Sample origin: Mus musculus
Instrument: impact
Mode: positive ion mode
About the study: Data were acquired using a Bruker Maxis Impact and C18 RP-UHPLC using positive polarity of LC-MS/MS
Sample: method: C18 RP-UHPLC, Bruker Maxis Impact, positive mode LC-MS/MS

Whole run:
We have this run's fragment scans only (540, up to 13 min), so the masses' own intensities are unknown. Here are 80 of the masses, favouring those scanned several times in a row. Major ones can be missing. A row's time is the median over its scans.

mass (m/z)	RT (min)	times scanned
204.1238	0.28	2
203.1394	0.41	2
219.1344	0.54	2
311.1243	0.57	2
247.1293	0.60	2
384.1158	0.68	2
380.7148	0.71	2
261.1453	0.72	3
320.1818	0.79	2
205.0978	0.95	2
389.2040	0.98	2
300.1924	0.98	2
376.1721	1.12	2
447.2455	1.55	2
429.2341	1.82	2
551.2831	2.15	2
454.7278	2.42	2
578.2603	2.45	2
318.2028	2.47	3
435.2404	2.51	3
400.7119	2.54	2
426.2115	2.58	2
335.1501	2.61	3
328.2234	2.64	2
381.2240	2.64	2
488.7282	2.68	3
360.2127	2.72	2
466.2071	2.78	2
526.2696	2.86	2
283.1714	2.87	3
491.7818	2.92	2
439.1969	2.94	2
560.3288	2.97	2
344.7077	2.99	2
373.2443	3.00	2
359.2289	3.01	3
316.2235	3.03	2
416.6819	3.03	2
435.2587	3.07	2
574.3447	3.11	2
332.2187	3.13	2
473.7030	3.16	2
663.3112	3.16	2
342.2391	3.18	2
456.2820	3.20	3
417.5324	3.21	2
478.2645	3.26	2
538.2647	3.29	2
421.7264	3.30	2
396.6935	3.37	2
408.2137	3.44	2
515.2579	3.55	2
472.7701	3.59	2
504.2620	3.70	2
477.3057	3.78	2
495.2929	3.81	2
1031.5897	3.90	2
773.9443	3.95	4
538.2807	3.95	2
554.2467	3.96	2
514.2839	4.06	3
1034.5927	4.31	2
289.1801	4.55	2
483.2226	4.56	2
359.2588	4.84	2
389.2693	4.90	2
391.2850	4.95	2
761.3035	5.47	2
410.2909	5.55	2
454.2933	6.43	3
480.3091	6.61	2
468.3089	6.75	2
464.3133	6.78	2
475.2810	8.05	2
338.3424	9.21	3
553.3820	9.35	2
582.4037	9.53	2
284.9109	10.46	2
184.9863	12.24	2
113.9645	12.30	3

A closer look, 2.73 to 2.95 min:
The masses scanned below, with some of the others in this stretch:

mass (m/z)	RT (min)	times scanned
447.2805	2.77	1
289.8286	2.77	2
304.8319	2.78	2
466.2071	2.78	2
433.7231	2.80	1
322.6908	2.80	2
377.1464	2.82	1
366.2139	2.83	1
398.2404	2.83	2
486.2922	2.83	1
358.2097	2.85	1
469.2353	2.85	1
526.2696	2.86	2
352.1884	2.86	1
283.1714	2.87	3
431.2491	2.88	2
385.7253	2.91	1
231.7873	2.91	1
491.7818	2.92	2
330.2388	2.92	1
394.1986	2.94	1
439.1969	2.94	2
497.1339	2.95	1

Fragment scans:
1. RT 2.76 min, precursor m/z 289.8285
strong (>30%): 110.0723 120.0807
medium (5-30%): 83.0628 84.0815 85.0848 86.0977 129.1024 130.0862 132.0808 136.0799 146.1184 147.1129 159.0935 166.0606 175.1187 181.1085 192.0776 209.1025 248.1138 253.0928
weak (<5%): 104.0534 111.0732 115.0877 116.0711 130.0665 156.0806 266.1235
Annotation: Small ions: 84.0815 C5H10N+. Possible markers: 84.0815 (lysine or pipecolate immonium).

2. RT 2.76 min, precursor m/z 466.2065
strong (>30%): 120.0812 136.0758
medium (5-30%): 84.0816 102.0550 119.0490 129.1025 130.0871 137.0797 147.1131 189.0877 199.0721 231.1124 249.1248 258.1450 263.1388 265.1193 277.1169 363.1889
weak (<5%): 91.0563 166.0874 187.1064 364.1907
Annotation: Tentative composition C22H29N5NaO5+. The call may need more than this one scan.
Candidates for C22H29N5O5 [M+Na]+, with the chance of each:
NCCCCC(NC(=O)C1CCC(=O)N1)C(=O)NC(Cc1c[nH]c2ccccc12)C(=O)O: 39%
not listed: 61%
Peak assignments:
84.0816 C5H10N+
102.0550 C4H8NO2+
119.0490 C8H7O+
130.0871 C6H12NO2+
147.1131 C6H15N2O2+
166.0874 C9H12NO2+
187.1064 C6H16N2NaO3+
189.0877 C7H13N2O4+
199.0721 C8H11N2O4+
258.1450 C11H20N3O4+
265.1193 C13H17N2O4+
277.1169 C12H18N2NaO4+

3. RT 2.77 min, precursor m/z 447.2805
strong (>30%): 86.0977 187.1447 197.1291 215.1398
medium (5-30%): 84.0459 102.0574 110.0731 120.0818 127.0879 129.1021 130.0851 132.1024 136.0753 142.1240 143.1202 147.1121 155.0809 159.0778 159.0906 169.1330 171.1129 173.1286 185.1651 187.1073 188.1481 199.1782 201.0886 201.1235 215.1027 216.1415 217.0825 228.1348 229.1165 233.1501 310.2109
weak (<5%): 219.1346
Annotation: C20H39N4O7+; most likely C20H38N4O7 as [M+H]+. No structure assigned.
Peak assignments:
127.0879 C6H11N2O+
132.1024 C6H14NO2+
142.1240 C8H16NO+
159.0778 C6H11N2O3+
171.1129 C8H15N2O2+
173.1286 C8H17N2O2+
185.1651 C10H21N2O+
187.1447 C9H19N2O2+
197.1291 C10H17N2O2+
201.0886 C8H13N2O4+
201.1235 C9H17N2O3+
215.1027 C9H15N2O4+
215.1398 C10H19N2O3+
217.0825 C8H13N2O5+
219.1346 C9H19N2O4+
228.1348 C10H18N3O3+
233.1501 C10H21N2O4+

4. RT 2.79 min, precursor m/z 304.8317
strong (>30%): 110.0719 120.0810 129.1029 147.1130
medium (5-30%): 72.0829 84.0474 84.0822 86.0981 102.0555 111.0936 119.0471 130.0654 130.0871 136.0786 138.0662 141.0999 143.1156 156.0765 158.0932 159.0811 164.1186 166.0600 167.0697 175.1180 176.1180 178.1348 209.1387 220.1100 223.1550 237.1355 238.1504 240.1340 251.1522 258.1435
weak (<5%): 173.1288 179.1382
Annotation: Small ions: 102.0555 C4H8NO2+.

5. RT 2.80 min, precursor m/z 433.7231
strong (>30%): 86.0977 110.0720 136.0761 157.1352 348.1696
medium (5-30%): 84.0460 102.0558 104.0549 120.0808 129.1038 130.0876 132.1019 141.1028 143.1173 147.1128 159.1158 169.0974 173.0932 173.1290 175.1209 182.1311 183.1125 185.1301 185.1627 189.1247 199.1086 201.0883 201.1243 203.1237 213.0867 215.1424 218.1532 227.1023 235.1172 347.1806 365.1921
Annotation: Small ions: 173.1290 C8H17N2O2+, 169.0974 C8H13N2O2+, 147.1128 C6H15N2O2+, 141.1028 C7H13N2O+, 110.0720 C5H8N3+, 102.0558 C4H8NO2+. Possible markers: 110.0720 (histidine immonium).

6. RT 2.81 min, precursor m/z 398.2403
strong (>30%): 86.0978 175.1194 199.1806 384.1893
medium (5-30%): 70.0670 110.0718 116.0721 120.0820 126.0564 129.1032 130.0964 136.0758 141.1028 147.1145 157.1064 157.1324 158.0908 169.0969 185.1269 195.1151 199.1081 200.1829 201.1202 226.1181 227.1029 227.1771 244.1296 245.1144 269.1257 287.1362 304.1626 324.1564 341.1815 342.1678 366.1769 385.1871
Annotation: Small ions: 141.1028 C7H13N2O+, 110.0718 C5H8N3+.

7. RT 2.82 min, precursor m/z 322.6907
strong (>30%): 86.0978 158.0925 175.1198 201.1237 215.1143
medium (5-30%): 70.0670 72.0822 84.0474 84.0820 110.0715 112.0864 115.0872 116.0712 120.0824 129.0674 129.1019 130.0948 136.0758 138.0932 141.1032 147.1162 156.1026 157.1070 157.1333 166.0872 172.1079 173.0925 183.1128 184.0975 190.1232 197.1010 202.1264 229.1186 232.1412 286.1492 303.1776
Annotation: Small ions: 116.0712 C5H10NO2+, 115.0872 C5H11N2O+, 110.0715 C5H8N3+. Possible markers: 110.0715 (histidine immonium).

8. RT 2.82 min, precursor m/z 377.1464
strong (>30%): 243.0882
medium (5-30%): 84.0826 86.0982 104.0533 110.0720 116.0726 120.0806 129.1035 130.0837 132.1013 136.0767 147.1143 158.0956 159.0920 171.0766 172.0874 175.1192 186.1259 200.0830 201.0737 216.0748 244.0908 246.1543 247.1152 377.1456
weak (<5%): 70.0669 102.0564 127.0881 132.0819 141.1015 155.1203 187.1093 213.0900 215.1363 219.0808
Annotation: Likely Riboflavin, Cc1cc2nc3c(=O)[nH]c(=O)nc-3n(CC(O)C(O)C(O)CO)c2cc1C (C17H20N4O6, [M+H]+). Class: Pteridines and derivatives.
Candidates for C17H20N4O6 [M+H]+, with the chance of each:
Riboflavin, Cc1cc2nc3c(=O)[nH]c(=O)nc-3n(CC(O)C(O)C(O)CO)c2cc1C: 84%
not listed: 16%
Peak assignments:
110.0720 C5H8N3+
132.0819 C9H10N+
159.0920 C10H11N2+
171.0766 C7H11N2O3+
172.0874 C10H10N3+
175.1192 C6H15N4O2+
187.1093 C8H15N2O3+
200.0830 C11H10N3O+
243.0882 C12H11N4O2+
377.1456 C17H21N4O6+ (precursor)

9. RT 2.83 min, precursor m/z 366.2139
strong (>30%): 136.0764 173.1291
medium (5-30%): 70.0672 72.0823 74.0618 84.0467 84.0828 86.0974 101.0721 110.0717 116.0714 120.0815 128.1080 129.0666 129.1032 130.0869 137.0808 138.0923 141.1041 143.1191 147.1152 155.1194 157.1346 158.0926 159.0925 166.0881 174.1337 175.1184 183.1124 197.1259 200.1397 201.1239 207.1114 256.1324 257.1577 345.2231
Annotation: Tentative composition C17H28N5O4+.
Peak assignments:
86.0974 C5H12N+
101.0721 C4H9N2O+
110.0717 C5H8N3+
116.0714 C5H10NO2+
128.1080 C7H14NO+
129.0666 C5H9N2O2+
130.0869 C6H12NO2+
138.0923 C8H12NO+
143.1191 C7H15N2O+
157.1346 C8H17N2O+
158.0926 C6H12N3O2+
159.0925 C10H11N2+
173.1291 C8H17N2O2+
197.1259 C5H17N4O4+
200.1397 C9H18N3O2+
201.1239 C9H17N2O3+
207.1114 C9H13N5O+•

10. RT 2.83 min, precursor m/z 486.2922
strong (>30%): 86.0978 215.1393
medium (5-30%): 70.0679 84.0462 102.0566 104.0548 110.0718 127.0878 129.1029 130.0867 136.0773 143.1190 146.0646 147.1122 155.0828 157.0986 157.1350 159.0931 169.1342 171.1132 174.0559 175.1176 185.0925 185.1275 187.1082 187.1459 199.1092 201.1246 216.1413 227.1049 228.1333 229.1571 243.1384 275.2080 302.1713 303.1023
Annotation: C22H40N5O7+; most likely C22H39N5O7 as [M+H]+. No structure assigned. Class: Polypeptides. A better scan would help confirm this.
Candidates for C22H39N5O7 [M+H]+, with the chance of each:
CC(C)CC(N)C(=O)NC(C)C(=O)NC(CO)C(=O)N1CCCC1C(=O)NC(C(=O)O)C(C)C (in silico): 7%
CC(C)CC(NC(=O)C(C)N)C(=O)NC(CO)C(=O)N1CCCC1C(=O)NC(C(=O)O)C(C)C (in silico): 3%
not listed: 90%
Peak assignments:
110.0718 C5H8N3+
127.0878 C6H11N2O+
130.0867 C6H12NO2+
143.1190 C7H15N2O+
155.0828 C7H11N2O2+
157.0986 C7H13N2O2+
157.1350 C8H17N2O+
159.0931 C10H11N2+
169.1342 C9H17N2O+
171.1132 C8H15N2O2+
174.0559 C10H8NO2+
185.0925 C8H13N2O3+
187.1082 C8H15N2O3+
199.1092 C9H15N2O3+
201.1246 C9H17N2O3+
215.1393 C10H19N2O3+
229.1571 C14H19N3+•
243.1384 C16H19O2+
275.2080 C12H27N4O3+
302.1713 C13H24N3O5+

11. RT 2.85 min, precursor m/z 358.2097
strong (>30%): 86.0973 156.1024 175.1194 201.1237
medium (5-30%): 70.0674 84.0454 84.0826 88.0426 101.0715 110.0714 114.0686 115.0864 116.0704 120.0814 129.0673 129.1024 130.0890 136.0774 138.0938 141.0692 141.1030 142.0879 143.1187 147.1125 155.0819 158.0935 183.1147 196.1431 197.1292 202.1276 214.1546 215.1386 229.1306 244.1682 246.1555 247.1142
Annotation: Small ions: 156.1024 C8H14NO2+, 155.0819 C7H11N2O2+, 143.1187 C7H15N2O+, 141.1030 C7H13N2O+, 116.0704 C5H10NO2+, 115.0864 C5H11N2O+, 110.0714 C5H8N3+, 101.0715 C4H9N2O+, 86.0973 C5H12N+. Possible markers: 110.0714 (histidine immonium), 86.0973 (leucine or isoleucine immonium).

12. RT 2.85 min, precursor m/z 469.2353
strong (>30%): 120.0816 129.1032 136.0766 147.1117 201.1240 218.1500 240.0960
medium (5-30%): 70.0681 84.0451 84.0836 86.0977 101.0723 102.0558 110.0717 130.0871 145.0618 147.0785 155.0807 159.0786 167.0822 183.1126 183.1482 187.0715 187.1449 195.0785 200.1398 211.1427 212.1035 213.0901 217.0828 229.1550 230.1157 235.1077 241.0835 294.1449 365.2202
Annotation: Small ions: 167.0822 C8H11N2O2+, 130.0871 C6H12NO2+, 110.0717 C5H8N3+, 102.0558 C4H8NO2+, 84.0451 C4H6NO+. Possible markers: 110.0717 (histidine immonium), 84.0451 (glutamate or glutamine fragment).

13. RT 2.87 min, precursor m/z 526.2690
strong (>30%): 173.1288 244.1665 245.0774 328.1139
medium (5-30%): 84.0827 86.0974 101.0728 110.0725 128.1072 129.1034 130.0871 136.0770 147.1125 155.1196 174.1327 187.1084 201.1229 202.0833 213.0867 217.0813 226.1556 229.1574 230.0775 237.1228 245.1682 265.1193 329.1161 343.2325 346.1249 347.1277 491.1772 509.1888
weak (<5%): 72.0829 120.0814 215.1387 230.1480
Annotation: Small ions: 173.1288 C8H17N2O2+, 130.0871 C6H12NO2+, 128.1072 C7H14NO+.

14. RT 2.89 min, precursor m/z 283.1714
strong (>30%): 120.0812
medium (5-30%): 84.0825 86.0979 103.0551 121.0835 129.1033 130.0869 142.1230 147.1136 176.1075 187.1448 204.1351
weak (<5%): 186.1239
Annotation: Small ions: 147.1136 C6H15N2O2+, 103.0551 C8H7+.

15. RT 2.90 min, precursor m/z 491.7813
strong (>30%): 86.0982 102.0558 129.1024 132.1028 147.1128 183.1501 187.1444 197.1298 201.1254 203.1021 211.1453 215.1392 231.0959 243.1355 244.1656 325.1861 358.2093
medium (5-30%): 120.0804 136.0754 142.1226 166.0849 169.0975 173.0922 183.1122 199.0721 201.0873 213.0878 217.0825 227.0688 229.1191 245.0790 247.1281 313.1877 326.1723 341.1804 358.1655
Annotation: Small ions: 173.0922 C7H13N2O3+, 169.0975 C8H13N2O2+, 147.1128 C6H15N2O2+, 132.1028 C6H14NO2+, 102.0558 C4H8NO2+.

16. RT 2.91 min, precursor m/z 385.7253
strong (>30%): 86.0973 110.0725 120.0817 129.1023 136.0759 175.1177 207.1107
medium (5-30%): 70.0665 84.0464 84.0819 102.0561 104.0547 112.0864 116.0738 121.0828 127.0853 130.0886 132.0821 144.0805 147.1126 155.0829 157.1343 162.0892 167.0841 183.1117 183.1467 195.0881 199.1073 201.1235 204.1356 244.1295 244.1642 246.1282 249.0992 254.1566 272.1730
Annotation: Small ions: 157.1343 C8H17N2O+, 86.0973 C5H12N+. Possible markers: 86.0973 (leucine or isoleucine immonium).

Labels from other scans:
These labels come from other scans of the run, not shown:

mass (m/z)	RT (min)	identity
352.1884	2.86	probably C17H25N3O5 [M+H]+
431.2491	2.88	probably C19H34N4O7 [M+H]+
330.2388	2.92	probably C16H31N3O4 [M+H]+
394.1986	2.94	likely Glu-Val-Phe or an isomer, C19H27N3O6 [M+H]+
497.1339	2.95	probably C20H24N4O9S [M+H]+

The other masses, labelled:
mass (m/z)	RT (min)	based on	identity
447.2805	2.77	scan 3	probably C20H38N4O7 [M+H]+
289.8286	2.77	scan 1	unassigned
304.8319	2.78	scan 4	unassigned
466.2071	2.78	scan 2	tentatively C22H29N5NaO5+
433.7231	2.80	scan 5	unassigned
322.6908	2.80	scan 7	unassigned
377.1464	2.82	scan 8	likely Riboflavin, C17H20N4O6 [M+H]+
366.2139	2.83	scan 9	tentatively C17H28N5O4+
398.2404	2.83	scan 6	unassigned
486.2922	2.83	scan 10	probably C22H39N5O7 [M+H]+
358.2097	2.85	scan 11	unassigned
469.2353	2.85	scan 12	unassigned
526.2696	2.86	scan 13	unassigned
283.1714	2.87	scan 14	unassigned
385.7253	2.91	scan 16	unassigned
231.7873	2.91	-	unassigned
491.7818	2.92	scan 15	unassigned
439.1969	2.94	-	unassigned